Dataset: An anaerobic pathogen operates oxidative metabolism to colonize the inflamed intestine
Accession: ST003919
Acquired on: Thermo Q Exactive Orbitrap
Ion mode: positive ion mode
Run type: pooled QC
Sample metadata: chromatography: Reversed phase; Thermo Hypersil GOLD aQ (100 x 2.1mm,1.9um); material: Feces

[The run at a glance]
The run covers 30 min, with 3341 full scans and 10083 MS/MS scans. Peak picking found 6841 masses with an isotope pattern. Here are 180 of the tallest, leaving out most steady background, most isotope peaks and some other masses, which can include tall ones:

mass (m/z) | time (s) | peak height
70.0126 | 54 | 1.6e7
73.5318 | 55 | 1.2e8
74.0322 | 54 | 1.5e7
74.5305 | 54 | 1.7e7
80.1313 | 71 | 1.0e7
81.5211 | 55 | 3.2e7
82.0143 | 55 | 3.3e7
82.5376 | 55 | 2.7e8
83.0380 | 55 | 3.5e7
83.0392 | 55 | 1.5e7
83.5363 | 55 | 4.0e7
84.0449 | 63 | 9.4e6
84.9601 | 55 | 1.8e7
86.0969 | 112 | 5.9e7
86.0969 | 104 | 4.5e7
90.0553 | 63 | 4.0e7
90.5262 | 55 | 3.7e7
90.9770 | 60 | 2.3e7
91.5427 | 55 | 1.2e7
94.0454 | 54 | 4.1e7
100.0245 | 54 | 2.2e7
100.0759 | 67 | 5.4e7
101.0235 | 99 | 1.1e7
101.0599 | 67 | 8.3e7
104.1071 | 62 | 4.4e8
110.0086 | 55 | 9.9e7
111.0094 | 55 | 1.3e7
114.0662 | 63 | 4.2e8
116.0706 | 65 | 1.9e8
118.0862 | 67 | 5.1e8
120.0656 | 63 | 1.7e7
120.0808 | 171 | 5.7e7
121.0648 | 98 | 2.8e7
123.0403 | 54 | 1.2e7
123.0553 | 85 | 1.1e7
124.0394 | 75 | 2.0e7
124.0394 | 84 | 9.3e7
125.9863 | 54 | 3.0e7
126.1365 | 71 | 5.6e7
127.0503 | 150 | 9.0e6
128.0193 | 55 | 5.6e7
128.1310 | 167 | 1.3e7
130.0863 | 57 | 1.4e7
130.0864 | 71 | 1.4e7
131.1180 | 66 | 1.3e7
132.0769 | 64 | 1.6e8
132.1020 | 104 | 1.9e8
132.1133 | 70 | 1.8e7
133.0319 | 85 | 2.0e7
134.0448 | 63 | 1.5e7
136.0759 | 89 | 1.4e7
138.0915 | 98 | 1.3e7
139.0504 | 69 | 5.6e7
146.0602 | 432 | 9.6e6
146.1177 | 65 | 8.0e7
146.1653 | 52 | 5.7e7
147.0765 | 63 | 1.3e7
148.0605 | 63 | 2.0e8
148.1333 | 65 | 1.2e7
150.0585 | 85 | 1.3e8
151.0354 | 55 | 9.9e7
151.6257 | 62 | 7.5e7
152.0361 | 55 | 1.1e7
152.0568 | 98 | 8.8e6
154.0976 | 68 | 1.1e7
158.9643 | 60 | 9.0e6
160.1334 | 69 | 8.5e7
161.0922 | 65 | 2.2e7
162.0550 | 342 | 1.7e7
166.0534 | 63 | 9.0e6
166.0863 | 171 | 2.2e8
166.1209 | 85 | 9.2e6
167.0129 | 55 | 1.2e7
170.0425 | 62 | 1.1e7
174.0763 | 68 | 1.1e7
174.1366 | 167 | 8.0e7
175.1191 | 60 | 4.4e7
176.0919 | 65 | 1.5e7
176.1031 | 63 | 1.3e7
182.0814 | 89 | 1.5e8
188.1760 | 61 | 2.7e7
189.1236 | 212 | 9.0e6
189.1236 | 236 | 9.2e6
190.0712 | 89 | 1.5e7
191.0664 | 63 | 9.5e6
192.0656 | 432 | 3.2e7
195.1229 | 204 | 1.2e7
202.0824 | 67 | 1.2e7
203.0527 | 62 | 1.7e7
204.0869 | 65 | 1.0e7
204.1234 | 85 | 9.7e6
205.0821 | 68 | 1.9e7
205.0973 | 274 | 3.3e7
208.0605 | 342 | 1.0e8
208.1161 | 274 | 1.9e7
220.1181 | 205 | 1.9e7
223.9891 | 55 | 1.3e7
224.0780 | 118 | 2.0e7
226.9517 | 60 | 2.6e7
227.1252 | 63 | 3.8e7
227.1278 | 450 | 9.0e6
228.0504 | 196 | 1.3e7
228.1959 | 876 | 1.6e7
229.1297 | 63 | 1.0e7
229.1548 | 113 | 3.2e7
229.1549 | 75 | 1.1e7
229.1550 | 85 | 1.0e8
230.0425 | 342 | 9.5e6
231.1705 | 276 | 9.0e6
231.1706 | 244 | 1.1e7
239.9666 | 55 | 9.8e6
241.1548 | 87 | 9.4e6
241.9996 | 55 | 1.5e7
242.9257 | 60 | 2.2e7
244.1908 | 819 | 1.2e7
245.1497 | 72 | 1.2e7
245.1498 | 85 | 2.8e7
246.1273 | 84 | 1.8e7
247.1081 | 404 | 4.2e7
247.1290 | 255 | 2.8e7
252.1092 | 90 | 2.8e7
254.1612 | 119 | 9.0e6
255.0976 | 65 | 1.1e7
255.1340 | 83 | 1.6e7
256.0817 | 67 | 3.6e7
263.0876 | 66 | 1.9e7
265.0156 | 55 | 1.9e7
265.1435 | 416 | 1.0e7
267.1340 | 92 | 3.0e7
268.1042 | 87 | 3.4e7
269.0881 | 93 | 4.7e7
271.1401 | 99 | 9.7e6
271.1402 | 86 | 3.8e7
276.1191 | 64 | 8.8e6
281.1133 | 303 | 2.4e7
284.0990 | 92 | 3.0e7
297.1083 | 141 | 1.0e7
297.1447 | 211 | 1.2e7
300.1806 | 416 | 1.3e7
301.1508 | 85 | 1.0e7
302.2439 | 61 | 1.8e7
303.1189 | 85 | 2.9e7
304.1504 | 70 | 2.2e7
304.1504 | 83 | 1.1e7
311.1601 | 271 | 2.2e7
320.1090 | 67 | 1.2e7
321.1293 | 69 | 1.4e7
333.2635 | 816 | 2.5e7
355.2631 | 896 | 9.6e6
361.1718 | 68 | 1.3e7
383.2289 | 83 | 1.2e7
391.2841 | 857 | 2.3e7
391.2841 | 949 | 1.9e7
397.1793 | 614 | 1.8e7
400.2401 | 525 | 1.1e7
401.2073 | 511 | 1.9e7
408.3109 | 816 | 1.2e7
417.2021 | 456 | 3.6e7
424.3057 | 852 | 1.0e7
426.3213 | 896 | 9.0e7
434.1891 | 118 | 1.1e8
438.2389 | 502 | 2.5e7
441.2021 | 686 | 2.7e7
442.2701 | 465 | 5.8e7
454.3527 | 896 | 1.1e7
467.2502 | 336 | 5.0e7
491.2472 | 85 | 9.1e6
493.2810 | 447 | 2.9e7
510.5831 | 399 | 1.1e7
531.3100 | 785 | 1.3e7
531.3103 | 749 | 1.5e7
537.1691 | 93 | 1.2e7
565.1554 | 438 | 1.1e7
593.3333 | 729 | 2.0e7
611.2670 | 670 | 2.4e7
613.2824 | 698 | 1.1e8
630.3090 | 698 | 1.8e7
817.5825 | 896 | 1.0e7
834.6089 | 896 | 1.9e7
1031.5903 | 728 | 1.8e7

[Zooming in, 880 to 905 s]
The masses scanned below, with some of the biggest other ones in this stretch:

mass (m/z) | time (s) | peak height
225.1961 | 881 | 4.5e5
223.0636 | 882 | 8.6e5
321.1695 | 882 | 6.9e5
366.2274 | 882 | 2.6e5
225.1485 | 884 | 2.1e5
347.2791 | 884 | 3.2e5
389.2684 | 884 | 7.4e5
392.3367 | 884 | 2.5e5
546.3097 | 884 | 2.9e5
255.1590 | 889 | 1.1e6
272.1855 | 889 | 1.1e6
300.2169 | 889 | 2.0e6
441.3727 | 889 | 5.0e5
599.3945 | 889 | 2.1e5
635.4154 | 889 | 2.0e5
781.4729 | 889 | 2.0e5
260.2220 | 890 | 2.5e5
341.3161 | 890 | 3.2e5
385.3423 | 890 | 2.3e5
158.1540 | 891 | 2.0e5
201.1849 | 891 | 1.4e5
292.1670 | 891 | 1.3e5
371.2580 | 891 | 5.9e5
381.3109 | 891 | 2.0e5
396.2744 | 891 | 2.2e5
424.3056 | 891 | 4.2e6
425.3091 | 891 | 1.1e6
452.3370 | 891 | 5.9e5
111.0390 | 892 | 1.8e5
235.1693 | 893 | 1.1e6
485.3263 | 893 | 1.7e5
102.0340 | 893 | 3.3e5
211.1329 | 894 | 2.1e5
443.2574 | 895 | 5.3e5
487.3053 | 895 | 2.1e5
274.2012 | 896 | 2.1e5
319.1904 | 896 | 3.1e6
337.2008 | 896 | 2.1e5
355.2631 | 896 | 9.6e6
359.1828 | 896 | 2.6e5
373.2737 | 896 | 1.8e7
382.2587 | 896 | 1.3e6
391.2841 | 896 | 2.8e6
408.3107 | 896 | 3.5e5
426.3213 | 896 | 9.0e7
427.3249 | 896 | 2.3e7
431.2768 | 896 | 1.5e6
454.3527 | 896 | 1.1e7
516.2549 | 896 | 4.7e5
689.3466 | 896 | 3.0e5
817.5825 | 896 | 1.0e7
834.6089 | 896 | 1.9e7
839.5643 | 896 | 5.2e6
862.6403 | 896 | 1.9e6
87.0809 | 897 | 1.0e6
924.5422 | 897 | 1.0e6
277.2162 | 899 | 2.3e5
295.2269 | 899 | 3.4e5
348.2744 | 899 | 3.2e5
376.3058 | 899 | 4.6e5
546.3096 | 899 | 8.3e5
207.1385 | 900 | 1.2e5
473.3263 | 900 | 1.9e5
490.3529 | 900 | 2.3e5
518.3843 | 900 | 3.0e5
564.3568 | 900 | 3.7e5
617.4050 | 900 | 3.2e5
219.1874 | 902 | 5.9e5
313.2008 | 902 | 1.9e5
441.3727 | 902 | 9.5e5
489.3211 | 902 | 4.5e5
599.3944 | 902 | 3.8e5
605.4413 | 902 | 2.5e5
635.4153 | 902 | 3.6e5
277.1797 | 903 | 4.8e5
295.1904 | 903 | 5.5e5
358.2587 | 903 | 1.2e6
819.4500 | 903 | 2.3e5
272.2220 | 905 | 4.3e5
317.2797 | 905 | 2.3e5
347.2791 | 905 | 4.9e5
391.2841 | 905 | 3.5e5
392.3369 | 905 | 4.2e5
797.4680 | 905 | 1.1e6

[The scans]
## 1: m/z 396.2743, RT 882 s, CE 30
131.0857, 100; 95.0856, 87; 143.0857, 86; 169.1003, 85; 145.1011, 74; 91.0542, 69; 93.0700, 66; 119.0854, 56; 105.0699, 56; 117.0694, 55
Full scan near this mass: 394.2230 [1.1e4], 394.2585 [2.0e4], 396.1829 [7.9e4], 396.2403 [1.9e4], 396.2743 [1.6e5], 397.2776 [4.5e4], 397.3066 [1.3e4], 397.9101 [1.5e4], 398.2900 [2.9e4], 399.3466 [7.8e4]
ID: Composition C22H38NO5+; not identified further. (p = 0.99).
Peak formulas, by exact mass: m/z 91.0542 C7H7+; m/z 93.0700 C7H9+; m/z 95.0856 C7H11+; m/z 105.0699 C8H9+; m/z 117.0694 C9H9+; m/z 119.0854 C9H11+; m/z 131.0857 C10H11+; m/z 143.0857 C11H11+; m/z 145.1011 C11H13+

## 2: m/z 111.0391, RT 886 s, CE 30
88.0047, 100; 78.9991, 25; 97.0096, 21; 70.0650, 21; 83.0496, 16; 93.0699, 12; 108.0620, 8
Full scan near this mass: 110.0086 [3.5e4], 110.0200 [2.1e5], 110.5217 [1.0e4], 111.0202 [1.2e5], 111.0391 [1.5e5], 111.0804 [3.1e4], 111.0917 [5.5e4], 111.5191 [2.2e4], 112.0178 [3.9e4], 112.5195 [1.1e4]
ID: Unassigned. The spectrum may be mixed.

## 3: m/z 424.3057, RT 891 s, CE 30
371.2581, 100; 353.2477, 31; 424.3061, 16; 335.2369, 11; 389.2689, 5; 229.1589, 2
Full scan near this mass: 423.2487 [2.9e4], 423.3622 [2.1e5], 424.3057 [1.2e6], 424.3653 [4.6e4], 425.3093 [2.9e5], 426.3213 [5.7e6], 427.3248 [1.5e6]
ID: Composition C24H42NO5+; not identified further. (p = 1.00). Likely class: Steroids and steroid derivatives.
Peak formulas, by exact mass: m/z 335.2369 C24H31O+; m/z 353.2477 C24H33O2+; m/z 371.2581 C24H35O3+ (2 H2O + NH3 lost); m/z 389.2689 C24H37O4+ (H2O + NH3 lost); m/z 424.3061 C24H42NO5+ precursor

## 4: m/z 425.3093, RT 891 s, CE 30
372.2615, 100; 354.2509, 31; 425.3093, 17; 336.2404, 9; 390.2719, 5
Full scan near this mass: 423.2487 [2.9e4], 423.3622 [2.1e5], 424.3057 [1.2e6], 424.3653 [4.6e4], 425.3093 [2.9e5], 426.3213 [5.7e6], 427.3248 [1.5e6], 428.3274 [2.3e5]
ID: Composition C24H42NO5+; not identified further. The selected precursor is its M+1 isotope peak.

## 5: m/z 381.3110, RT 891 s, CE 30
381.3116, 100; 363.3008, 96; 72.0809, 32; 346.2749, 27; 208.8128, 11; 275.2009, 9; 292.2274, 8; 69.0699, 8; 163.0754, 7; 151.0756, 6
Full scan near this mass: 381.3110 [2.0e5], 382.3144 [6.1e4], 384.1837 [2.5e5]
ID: Likely formula C22H40N2O3 ([M+H]+, ion C22H41N2O3+). (p = 0.92).
Peak formulas, by exact mass: m/z 69.0699 C5H9+; m/z 72.0809 C4H10N+; m/z 151.0756 C9H11O2+; m/z 163.0754 C10H11O2+; m/z 292.2274 C18H30NO2+ (C4H11NO lost); m/z 346.2749 C22H36NO2+ (H2O + NH3 lost); m/z 363.3008 C22H39N2O2+ (H2O lost); m/z 381.3116 C22H41N2O3+ precursor

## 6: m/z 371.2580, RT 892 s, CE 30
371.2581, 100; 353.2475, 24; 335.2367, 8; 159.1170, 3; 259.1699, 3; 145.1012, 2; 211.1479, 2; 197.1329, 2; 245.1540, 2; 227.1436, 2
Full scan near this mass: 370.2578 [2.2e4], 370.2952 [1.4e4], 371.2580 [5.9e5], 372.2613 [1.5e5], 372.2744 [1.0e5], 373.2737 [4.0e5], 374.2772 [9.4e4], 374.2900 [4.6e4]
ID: Composition C24H35O3+; not identified further. (p = 1.00).
Peak formulas, by exact mass: m/z 145.1012 C11H13+; m/z 159.1170 C12H15+; m/z 197.1329 C15H17+; m/z 211.1479 C16H19+; m/z 227.1436 C16H19O+; m/z 245.1540 C16H21O2+; m/z 259.1699 C17H23O2+; m/z 335.2367 C24H31O+ (2 H2O lost); m/z 353.2475 C24H33O2+ (H2O lost); m/z 371.2581 C24H35O3+ precursor

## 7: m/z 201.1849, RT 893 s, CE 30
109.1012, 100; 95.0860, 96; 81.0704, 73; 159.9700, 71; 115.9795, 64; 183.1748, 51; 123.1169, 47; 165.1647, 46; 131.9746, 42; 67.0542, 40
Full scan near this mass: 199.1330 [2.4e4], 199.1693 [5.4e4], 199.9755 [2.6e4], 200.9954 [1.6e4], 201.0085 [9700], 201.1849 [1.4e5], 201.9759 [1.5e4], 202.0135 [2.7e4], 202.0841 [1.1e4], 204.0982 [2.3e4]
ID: Composition C12H25O2+; not identified further. (p = 0.97).
Peak formulas, by exact mass: m/z 67.0542 C5H7+; m/z 81.0704 C6H9+; m/z 95.0860 C7H11+; m/z 109.1012 C8H13+; m/z 123.1169 C9H15+; m/z 165.1647 C12H21+ (2 H2O lost); m/z 183.1748 C12H23O+ (H2O lost)

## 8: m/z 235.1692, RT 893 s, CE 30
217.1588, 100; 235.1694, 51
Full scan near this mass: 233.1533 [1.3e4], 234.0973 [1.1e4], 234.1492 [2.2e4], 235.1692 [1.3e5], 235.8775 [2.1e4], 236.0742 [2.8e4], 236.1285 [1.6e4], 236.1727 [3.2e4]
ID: Composition C15H23O2+; not identified further. (p = 1.00).
Peak formulas, by exact mass: m/z 217.1588 C15H21O+ (H2O lost); m/z 235.1694 C15H23O2+ precursor

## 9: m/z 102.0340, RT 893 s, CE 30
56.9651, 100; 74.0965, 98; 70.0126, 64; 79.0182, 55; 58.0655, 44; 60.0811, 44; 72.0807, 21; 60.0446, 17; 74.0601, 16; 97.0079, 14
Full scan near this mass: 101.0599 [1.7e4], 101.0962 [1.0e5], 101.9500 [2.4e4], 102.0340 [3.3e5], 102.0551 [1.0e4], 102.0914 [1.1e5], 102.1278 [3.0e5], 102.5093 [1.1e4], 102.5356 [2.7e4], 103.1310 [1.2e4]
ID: Not annotated. The spectrum may be mixed.

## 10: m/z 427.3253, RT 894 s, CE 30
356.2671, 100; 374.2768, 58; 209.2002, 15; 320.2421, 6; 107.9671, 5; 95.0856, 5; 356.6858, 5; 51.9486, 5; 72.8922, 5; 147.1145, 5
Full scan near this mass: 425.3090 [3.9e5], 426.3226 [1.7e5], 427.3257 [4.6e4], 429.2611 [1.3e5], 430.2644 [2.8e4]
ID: Best ion formula, uncertain: C24H44NO5+. The selected precursor is its M+1 isotope peak.

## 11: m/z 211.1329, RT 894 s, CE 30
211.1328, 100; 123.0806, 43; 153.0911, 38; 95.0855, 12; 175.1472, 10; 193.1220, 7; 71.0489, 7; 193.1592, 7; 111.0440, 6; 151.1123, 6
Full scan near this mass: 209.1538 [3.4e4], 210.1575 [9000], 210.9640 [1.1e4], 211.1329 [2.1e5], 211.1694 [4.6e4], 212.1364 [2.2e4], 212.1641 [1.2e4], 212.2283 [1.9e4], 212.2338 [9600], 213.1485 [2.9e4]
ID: Composition C12H19O3+; not identified further. (p = 1.00).
Peak formulas, by exact mass: m/z 71.0489 C4H7O+; m/z 95.0855 C7H11+; m/z 111.0440 C6H7O2+; m/z 123.0806 C8H11O+ (C4H8O2 lost); m/z 151.1123 C10H15O+ (C2H4O2 lost); m/z 153.0911 C9H13O2+ (C3H6O lost); m/z 193.1220 C12H17O2+ (H2O lost); m/z 211.1328 C12H19O3+ precursor

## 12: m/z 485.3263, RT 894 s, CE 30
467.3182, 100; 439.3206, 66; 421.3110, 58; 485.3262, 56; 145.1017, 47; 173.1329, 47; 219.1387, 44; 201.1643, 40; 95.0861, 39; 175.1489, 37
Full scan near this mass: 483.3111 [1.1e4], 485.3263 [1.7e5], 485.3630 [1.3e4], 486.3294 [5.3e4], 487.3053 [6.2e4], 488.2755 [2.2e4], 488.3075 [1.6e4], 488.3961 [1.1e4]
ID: Composition C30H45O5+; not identified further. (p = 1.00). Likely class: Prenol lipids.
Peak formulas, by exact mass: m/z 95.0861 C7H11+; m/z 145.1017 C11H13+; m/z 173.1329 C13H17+; m/z 175.1489 C13H19+; m/z 201.1643 C15H21+; m/z 219.1387 C14H19O2+; m/z 421.3110 C29H41O2+ (CH2O2 + H2O lost); m/z 439.3206 C29H43O3+ (CH2O2 lost); m/z 485.3262 C30H45O5+ precursor

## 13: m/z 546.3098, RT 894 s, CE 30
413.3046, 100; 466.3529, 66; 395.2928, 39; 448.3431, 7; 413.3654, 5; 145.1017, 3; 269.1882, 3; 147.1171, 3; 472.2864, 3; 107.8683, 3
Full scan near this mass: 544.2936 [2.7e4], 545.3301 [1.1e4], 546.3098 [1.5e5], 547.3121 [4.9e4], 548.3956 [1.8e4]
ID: Best ion formula, uncertain: C27H48NO8S+.

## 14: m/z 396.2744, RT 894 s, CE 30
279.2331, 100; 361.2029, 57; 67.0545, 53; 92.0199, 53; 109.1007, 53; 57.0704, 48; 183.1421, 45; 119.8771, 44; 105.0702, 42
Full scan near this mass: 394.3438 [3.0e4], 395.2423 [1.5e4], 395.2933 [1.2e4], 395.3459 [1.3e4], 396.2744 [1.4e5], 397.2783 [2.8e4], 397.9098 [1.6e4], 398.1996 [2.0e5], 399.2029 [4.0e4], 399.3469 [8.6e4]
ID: Best ion formula, uncertain: C22H38NO5+. (p = 0.76).
Peak formulas, by exact mass: m/z 57.0704 C4H9+; m/z 67.0545 C5H7+; m/z 105.0702 C8H9+; m/z 109.1007 C8H13+; m/z 279.2331 C18H31O2+
Possible structures for C22H34O5 [M+NH4]+ (probability): CCCCCCCCCCCC(CC1=CC(=O)C=C(OC)C1=O)OC(C)=O: 12%; other: 88%

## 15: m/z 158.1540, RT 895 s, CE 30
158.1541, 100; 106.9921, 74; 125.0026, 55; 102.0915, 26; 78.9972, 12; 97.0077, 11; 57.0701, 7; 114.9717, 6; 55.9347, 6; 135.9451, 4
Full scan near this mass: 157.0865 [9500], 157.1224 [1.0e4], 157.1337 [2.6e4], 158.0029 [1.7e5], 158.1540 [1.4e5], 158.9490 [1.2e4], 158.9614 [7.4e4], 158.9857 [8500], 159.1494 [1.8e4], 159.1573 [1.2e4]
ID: Best ion formula, uncertain: C9H20NO+. Much of the strong signal is not assigned to this ion. The spectrum may be mixed.

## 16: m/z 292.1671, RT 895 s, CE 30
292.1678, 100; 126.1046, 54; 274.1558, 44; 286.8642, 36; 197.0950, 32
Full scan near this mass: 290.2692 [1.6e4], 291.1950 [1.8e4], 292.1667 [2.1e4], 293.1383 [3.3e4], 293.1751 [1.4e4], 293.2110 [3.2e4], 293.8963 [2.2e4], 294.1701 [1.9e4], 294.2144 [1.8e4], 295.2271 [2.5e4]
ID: Best ion formula, uncertain: C15H27KNO2+. This ion alone may not settle the call. (p = 0.68).
Peak formulas, by exact mass: m/z 197.0950 C9H18KO2+ (C6H9N lost); m/z 292.1678 C15H27KNO2+ precursor

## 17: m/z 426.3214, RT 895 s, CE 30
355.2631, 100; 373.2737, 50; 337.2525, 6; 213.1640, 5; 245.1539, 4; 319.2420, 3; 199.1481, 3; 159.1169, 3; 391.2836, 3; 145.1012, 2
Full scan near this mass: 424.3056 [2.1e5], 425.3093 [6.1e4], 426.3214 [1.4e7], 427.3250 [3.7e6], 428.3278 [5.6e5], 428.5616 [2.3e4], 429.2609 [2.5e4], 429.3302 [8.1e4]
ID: [M+NH4]+ of cholic acid (C24H40O5); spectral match. CC(CCC(=O)O)C1CCC2C3C(O)CC4CC(O)CCC4(C)C3CC(O)C12C.
Peak formulas, by exact mass: m/z 145.1012 C11H13+; m/z 159.1169 C12H15+; m/z 199.1481 C15H19+; m/z 213.1640 C16H21+; m/z 337.2525 C24H33O+; m/z 355.2631 C24H35O2+; m/z 373.2737 C24H37O3+ (2 H2O + NH3 lost); m/z 391.2836 C24H39O4+ (H2O + NH3 lost)

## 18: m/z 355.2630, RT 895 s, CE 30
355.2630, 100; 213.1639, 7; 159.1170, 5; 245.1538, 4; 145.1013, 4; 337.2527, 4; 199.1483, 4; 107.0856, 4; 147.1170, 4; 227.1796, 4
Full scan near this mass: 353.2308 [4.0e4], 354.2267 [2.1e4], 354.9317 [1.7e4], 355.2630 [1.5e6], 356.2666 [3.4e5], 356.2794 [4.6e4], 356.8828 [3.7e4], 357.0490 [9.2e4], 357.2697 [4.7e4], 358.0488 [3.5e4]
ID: Appears at about the same time as scan 17, whose fragments include this mass, so it may be a piece formed before the scan. Without that clue: Composition C24H35O2+; not identified further. (p = 1.00).
Peak formulas, by exact mass: m/z 107.0856 C8H11+; m/z 145.1013 C11H13+; m/z 147.1170 C11H15+; m/z 159.1170 C12H15+; m/z 199.1483 C15H19+; m/z 213.1639 C16H21+; m/z 227.1796 C17H23+; m/z 245.1538 C16H21O2+; m/z 337.2527 C24H33O+ (H2O lost); m/z 355.2630 C24H35O2+ precursor

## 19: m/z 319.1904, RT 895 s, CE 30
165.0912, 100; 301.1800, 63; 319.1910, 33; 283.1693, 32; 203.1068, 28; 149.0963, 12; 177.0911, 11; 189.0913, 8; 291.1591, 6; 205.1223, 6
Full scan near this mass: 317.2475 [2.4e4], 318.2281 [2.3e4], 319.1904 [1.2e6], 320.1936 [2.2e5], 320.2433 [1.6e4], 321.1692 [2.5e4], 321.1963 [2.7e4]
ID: Composition C19H27O4+; not identified further. (p = 1.00).
Peak formulas, by exact mass: m/z 149.0963 C10H13O+; m/z 165.0912 C10H13O2+; m/z 177.0911 C11H13O2+; m/z 189.0913 C12H13O2+; m/z 203.1068 C13H15O2+; m/z 205.1223 C13H17O2+; m/z 283.1693 C19H23O2+ (2 H2O lost); m/z 291.1591 C17H23O4+ (C2H4 lost); m/z 301.1800 C19H25O3+ (H2O lost); m/z 319.1910 C19H27O4+ precursor

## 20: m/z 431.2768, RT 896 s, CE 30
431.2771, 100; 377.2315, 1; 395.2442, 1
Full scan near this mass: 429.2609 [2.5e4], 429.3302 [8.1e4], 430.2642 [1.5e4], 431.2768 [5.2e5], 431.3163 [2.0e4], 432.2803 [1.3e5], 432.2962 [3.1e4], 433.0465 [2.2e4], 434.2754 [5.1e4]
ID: Appears at about the same time as scan 17, and the two masses fit one molecule, C24H40O5, as [M+NH4]+ there and [M+Na]+ here. The ion is then C24H40NaO5+.

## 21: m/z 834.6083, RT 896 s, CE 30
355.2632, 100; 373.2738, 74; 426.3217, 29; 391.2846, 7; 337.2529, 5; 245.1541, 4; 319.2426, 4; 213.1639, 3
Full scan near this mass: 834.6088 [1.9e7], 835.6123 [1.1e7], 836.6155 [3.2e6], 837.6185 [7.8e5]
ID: Elutes with scan 17, and together they fit one molecule, C24H40O5, as [M+NH4]+ there and [2M+NH4]+ here. That would make the ion C48H84NO10+.
Peak formulas, by exact mass: m/z 245.1541 C16H21O2+; m/z 337.2529 C24H33O+; m/z 355.2632 C24H35O2+; m/z 373.2738 C24H37O3+; m/z 391.2846 C24H39O4+; m/z 426.3217 C24H44NO5+

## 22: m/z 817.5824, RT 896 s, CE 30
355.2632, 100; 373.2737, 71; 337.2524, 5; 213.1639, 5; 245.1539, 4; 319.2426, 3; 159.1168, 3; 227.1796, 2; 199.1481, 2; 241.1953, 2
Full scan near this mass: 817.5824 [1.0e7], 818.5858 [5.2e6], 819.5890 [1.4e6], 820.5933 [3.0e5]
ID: Appears at about the same time as scan 17, and the two masses fit one molecule, C24H40O5, as [M+NH4]+ there and [2M+H]+ here. The ion is then C48H81O10+.
Peak formulas, by exact mass: m/z 213.1639 C16H21+; m/z 245.1539 C16H21O2+; m/z 337.2524 C24H33O+; m/z 355.2632 C24H35O2+; m/z 373.2737 C24H37O3+

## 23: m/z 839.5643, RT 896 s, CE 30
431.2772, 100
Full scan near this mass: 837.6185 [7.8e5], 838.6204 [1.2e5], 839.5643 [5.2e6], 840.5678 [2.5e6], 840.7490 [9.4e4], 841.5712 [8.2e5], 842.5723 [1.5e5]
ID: Elutes with scan 17, and the two masses fit one molecule, C24H40O5, as [M+NH4]+ there and [2M+Na]+ here. That would make the ion C48H80NaO10+.
Peak formulas, by exact mass: m/z 431.2772 C24H40NaO5+

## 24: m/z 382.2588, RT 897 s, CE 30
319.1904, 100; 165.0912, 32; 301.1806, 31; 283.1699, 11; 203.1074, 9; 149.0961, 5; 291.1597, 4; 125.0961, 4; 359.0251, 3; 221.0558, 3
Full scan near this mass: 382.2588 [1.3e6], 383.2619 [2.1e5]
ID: Composition C21H36NO5+; not identified further. (p = 0.99).
Peak formulas, by exact mass: m/z 125.0961 C8H13O+; m/z 149.0961 C10H13O+; m/z 165.0912 C10H13O2+; m/z 203.1074 C13H15O2+; m/z 283.1699 C19H23O2+; m/z 301.1806 C19H25O3+; m/z 319.1904 C19H27O4+

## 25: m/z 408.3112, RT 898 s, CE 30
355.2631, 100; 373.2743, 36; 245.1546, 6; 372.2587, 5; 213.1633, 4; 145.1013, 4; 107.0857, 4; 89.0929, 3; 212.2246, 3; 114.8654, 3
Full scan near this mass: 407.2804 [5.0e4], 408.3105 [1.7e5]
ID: Composition C24H42NO4+; not identified further. (p = 1.00). Likely class: Steroids and steroid derivatives.
Peak formulas, by exact mass: m/z 145.1013 C11H13+; m/z 213.1633 C16H21+; m/z 355.2631 C24H35O2+ (2 H2O + NH3 lost); m/z 373.2743 C24H37O3+ (H2O + NH3 lost)
Possible structures for C24H38O4 [M+NH4]+ (probability): Apocholic acid, CC(CCC(=O)O)C1CCC2=C3CCC4CC(O)CCC4(C)C3CC(O)C21C: 19%; 7alpha-hydroxy-3-oxo-5beta-cholan-24-oate, CC(CCC(=O)O)C1CCC2C3C(O)CC4CC(=O)CCC4(C)C3CCC12C: 7%; other: 74%

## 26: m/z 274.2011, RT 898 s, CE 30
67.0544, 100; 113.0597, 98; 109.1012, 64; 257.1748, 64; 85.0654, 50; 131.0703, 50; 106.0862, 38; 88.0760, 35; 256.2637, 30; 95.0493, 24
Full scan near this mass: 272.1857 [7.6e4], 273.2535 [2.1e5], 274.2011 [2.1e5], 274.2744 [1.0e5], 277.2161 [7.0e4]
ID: Composition C14H28NO4+; not identified further. (p = 0.99).
Peak formulas, by exact mass: m/z 67.0544 C5H7+; m/z 85.0654 C5H9O+; m/z 95.0493 C6H7O+; m/z 109.1012 C8H13+; m/z 113.0597 C6H9O2+; m/z 131.0703 C6H11O3+; m/z 257.1748 C14H25O4+ (NH3 lost)

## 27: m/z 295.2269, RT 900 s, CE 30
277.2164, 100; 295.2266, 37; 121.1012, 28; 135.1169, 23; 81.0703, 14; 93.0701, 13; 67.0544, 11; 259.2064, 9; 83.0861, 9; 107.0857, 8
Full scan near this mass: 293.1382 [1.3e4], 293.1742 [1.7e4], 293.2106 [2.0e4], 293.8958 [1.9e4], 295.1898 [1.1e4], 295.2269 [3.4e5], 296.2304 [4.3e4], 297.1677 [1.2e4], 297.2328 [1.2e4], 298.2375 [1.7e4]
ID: Composition C18H31O3+; not identified further. (p = 1.00).
Peak formulas, by exact mass: m/z 67.0544 C5H7+; m/z 81.0703 C6H9+; m/z 83.0861 C6H11+; m/z 93.0701 C7H9+; m/z 107.0857 C8H11+; m/z 121.1012 C9H13+; m/z 135.1169 C10H15+; m/z 259.2064 C18H27O+ (2 H2O lost); m/z 277.2164 C18H29O2+ (H2O lost); m/z 295.2266 C18H31O3+ precursor

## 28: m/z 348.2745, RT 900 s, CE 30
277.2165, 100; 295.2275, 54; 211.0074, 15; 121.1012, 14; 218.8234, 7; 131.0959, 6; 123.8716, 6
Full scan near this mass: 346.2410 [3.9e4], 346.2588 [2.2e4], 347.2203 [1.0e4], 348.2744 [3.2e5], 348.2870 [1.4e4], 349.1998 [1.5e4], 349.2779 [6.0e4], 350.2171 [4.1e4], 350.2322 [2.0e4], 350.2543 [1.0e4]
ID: Likely formula C18H34O5 ([M+NH4]+, ion C18H38NO5+). (p = 0.96).
Peak formulas, by exact mass: m/z 121.1012 C9H13+; m/z 277.2165 C18H29O2+; m/z 295.2275 C18H31O3+ (2 H2O + NH3 lost)

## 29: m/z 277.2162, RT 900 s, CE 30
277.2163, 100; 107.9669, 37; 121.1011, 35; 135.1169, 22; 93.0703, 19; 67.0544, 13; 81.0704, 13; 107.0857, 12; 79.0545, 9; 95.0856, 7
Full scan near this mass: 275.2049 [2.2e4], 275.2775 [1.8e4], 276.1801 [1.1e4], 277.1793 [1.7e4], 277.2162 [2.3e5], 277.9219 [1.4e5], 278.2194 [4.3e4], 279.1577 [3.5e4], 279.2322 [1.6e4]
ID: Appears at about the same time as scan 28, which has this ion among its fragments, so it may be a piece broken off in the ion source. Going by this scan only: Composition C18H29O2+; not identified further. (p = 1.00).
Peak formulas, by exact mass: m/z 67.0544 C5H7+; m/z 79.0545 C6H7+; m/z 81.0704 C6H9+; m/z 93.0703 C7H9+; m/z 95.0856 C7H11+; m/z 107.0857 C8H11+; m/z 121.1011 C9H13+; m/z 135.1169 C10H15+; m/z 277.2163 C18H29O2+ precursor

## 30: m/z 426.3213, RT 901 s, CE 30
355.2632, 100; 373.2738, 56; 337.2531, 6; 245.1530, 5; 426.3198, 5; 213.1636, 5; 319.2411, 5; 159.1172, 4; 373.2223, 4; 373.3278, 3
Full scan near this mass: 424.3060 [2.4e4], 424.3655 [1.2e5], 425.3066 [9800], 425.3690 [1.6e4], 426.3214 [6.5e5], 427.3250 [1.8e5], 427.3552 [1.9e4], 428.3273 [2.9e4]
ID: Putatively cholic acid (C24H40O5, [M+NH4]+): OC1CCC2(C)C(C1)CC(O)C1C2CC(O)C2(C)C(C(C)CCC(=O)O)CCC12 Regioisomers cannot be ruled out by MS2.
Peak formulas, by exact mass: m/z 159.1172 C12H15+; m/z 213.1636 C16H21+; m/z 337.2531 C24H33O+; m/z 355.2632 C24H35O2+; m/z 373.2738 C24H37O3+ (2 H2O + NH3 lost); m/z 426.3198 C24H44NO5+ precursor

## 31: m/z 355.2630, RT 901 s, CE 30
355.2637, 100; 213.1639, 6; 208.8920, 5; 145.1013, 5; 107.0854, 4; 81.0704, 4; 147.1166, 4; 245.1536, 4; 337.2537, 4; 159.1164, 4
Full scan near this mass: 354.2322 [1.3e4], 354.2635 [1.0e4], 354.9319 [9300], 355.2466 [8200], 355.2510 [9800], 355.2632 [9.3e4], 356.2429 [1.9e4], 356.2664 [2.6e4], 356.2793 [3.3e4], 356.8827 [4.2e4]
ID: Appears at about the same time as scan 17, whose fragments include this mass, so it may be a piece broken off in the ion source. Without that clue: Composition C24H35O2+; not identified further. Possibly formed in the source. (p = 1.00).
Peak formulas, by exact mass: m/z 81.0704 C6H9+; m/z 107.0854 C8H11+; m/z 145.1013 C11H13+; m/z 147.1166 C11H15+; m/z 159.1164 C12H15+; m/z 213.1639 C16H21+; m/z 245.1536 C16H21O2+; m/z 337.2537 C24H33O+ (H2O lost); m/z 355.2637 C24H35O2+ precursor

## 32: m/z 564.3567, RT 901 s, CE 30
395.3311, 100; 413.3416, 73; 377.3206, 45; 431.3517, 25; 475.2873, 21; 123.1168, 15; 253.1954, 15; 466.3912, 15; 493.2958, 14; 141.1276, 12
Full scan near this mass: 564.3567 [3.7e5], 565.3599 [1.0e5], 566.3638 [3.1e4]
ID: Likely formula C28H50O8S ([M+NH4]+, ion C28H54NO8S+).

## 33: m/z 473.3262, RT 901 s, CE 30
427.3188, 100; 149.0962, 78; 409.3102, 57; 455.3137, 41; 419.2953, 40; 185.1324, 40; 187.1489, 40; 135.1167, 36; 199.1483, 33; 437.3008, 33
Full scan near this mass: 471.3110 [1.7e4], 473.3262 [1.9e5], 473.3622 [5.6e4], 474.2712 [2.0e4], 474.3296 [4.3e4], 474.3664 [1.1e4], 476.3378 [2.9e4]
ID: Precursor loses 3 H2O to 419.2953, CH2O2 + H2O to 409.3102. Fragments with one fitting formula: 149.0962 C10H13O+, 135.1167 C10H15+.

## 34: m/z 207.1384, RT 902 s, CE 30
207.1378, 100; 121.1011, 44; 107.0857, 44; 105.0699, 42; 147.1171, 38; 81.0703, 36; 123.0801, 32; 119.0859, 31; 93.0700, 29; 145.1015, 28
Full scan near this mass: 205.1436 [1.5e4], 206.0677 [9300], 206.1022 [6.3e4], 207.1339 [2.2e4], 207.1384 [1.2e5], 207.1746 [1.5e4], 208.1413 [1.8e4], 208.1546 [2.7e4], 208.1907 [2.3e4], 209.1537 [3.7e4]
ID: Composition C13H19O2+; not identified further. (p = 0.99).
Peak formulas, by exact mass: m/z 81.0703 C6H9+; m/z 93.0700 C7H9+; m/z 105.0699 C8H9+; m/z 107.0857 C8H11+; m/z 119.0859 C9H11+ (C4H8O2 lost); m/z 121.1011 C9H13+ (C4H6O2 lost); m/z 123.0801 C8H11O+ (C5H8O lost); m/z 145.1015 C11H13+ (C2H6O2 lost); m/z 147.1171 C11H15+ (C2H4O2 lost); m/z 207.1378 C13H19O2+ precursor
Possible structures for C13H18O2 [M+H]+ (probability): CC1=CC2=CCC(C)(C)C2(O)CC(=O)C1: 9%; 2,2,4-trimethyl-3-[(E)-3-oxobut-1-enyl]cyclohex-3-en-1-one, CC(=O)C=CC1=C(C)CCC(=O)C1(C)C: 6%; 2-oxo-4-(2,6,6-trimethylcyclohexen-1-yl)but-3-enal, CC1=C(C=CC(=O)C=O)C(C)(C)CCC1: 5%; other: 80%

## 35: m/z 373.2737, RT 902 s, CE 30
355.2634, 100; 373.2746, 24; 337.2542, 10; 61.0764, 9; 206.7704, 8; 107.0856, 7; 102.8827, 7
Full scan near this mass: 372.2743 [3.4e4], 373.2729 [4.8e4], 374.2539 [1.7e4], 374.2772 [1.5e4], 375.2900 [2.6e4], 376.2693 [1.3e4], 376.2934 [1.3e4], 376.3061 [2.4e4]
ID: Elutes with scan 17, and together they fit one molecule, C24H40O5, as [M+NH4]+ there and [M+H-2H2O]+ here. That would make the ion C24H37O3+.
Peak formulas, by exact mass: m/z 107.0856 C8H11+; m/z 355.2634 C24H35O2+ (H2O lost); m/z 373.2746 C24H37O3+ precursor

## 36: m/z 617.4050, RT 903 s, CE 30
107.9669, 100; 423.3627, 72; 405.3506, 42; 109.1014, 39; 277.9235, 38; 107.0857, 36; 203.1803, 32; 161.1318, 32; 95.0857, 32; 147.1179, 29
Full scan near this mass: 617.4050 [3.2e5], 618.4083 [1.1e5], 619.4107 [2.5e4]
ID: Best ion formula, uncertain: C36H57O8+. (p = 0.80).
Peak formulas, by exact mass: m/z 95.0857 C7H11+; m/z 107.0857 C8H11+; m/z 109.1014 C8H13+; m/z 147.1179 C11H15+; m/z 161.1318 C12H17+; m/z 203.1803 C15H23+; m/z 423.3627 C30H47O+

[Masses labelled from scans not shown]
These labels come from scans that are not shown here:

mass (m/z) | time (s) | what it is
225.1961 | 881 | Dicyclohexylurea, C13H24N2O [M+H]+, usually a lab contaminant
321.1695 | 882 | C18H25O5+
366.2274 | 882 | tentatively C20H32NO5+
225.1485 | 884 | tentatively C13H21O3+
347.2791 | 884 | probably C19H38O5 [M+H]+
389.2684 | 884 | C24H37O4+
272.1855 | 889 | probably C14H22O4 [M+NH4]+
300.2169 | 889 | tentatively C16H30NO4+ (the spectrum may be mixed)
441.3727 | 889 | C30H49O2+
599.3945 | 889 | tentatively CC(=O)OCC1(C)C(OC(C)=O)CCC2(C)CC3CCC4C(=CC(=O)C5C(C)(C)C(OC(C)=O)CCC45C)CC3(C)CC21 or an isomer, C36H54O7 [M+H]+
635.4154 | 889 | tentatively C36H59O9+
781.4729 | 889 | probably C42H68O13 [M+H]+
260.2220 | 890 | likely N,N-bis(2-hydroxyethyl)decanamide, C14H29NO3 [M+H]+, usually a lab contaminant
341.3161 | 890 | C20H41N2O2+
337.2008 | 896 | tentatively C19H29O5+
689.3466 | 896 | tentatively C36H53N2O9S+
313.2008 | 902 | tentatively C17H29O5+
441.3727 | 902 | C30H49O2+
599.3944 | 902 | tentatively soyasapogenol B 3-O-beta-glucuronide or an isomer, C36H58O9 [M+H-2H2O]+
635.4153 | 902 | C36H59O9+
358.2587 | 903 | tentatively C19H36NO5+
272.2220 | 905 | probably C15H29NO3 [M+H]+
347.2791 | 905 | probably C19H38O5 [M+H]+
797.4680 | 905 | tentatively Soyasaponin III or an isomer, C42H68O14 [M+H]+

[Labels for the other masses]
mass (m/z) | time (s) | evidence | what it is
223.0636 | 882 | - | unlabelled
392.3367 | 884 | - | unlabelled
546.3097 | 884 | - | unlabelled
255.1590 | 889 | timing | probably [M+H]+ of the molecule that gives 272.1855 (C14H22O4)
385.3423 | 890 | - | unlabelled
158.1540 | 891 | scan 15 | tentatively C9H20NO+ (the spectrum may be mixed)
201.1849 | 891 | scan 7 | C12H25O2+
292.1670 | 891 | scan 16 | tentatively C15H27KNO2+
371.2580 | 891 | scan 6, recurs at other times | C24H35O3+ (perhaps background, or a peak's tail)
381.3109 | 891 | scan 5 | probably C22H40N2O3 [M+H]+
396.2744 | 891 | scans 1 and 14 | C22H38NO5+
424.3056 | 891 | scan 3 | C24H42NO5+
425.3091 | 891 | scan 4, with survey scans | probably an isotope peak of 424.3056
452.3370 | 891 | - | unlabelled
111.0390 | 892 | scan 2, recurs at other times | unlabelled (perhaps background, or a peak's tail)
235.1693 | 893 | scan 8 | C15H23O2+
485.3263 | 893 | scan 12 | C30H45O5+
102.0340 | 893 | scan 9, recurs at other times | unlabelled (perhaps background, or a peak's tail)
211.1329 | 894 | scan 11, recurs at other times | C12H19O3+ (perhaps background, or a peak's tail)
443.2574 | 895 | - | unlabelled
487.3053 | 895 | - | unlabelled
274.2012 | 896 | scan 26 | C14H28NO4+
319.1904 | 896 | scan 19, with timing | probably [M+H-H2O]+ of the molecule that gives 337.2008 (tentatively C19H28O5)
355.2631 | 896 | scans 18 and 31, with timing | C24H35O2+, probably an in-source fragment of the molecule that gives 426.3213 (putatively cholic acid)
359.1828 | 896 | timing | probably [M+Na]+ of the molecule that gives 337.2008 (tentatively C19H28O5)
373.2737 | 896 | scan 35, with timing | probably [M+H-2H2O]+ of the molecule that gives 426.3213 (putatively cholic acid)
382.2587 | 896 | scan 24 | C21H36NO5+
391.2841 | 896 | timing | probably [M+H-H2O]+ of the molecule that gives 426.3213 (putatively cholic acid)
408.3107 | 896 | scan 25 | C24H42NO4+
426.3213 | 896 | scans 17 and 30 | putatively cholic acid, C24H40O5 [M+NH4]+
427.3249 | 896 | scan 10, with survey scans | probably an isotope peak of 426.3213
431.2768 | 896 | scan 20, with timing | probably [M+Na]+ of the molecule that gives 426.3213 (putatively cholic acid)
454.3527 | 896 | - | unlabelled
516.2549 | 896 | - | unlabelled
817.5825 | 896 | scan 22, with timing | probably [2M+H]+ of the molecule that gives 426.3213 (putatively cholic acid)
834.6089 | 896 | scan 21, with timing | probably [2M+NH4]+ of the molecule that gives 426.3213 (putatively cholic acid)
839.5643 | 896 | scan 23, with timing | probably [2M+Na]+ of the molecule that gives 426.3213 (putatively cholic acid)
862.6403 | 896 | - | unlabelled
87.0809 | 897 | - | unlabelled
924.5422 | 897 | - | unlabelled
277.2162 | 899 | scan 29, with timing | C18H29O2+, probably an in-source fragment of the molecule that gives 348.2744 (C18H34O5)
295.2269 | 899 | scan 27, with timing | probably [M+H-2H2O]+ of the molecule that gives 348.2744 (C18H34O5)
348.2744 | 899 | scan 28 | probably C18H34O5 [M+NH4]+
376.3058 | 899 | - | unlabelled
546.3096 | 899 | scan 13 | tentatively C27H48NO8S+
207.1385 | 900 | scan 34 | C13H19O2+
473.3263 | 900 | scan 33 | unlabelled
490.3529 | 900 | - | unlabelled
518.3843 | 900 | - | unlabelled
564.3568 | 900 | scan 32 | probably C28H50O8S [M+NH4]+
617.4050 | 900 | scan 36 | tentatively C36H57O8+
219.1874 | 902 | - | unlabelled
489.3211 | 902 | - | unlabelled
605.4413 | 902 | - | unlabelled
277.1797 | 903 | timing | probably [M+H-2H2O]+ of the molecule that gives 313.2008 (tentatively C17H28O5)
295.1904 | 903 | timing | probably [M+H-H2O]+ of the molecule that gives 313.2008 (tentatively C17H28O5)
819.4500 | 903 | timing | probably [M+Na]+ of the molecule that gives 797.4680 (tentatively Soyasaponin III or an isomer)
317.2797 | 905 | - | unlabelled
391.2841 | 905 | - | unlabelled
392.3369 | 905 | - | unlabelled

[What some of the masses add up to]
- At 889 s, 2 masses probably come from one molecule, C14H22O4: 272.1855 [M+NH4]+ and 255.1590 [M+H]+.
- At 896 s, 8 masses probably come from one molecule, putatively cholic acid (C24H40O5): 426.3213 [M+NH4]+, 431.2768 [M+Na]+, 391.2841 [M+H-H2O]+, 373.2737 [M+H-2H2O]+, 817.5825 [2M+H]+, 839.5643 [2M+Na]+, 834.6089 [2M+NH4]+ and 355.2631 fragment.
- At 896 s, 3 masses probably come from one molecule, C19H28O5: 337.2008 [M+H]+, 359.1828 [M+Na]+ and 319.1904 [M+H-H2O]+.
- At 899 s, 3 masses probably come from one molecule, C18H34O5: 348.2744 [M+NH4]+, 295.2269 [M+H-2H2O]+ and 277.2162 fragment.
- At 902 s, 3 masses probably come from one molecule, C17H28O5: 313.2008 [M+H]+, 295.1904 [M+H-H2O]+ and 277.1797 [M+H-2H2O]+.
- At 905 s, 2 masses probably come from one molecule, tentatively Soyasaponin III or an isomer (C42H68O14): 797.4680 [M+H]+ and 819.4500 [M+Na]+.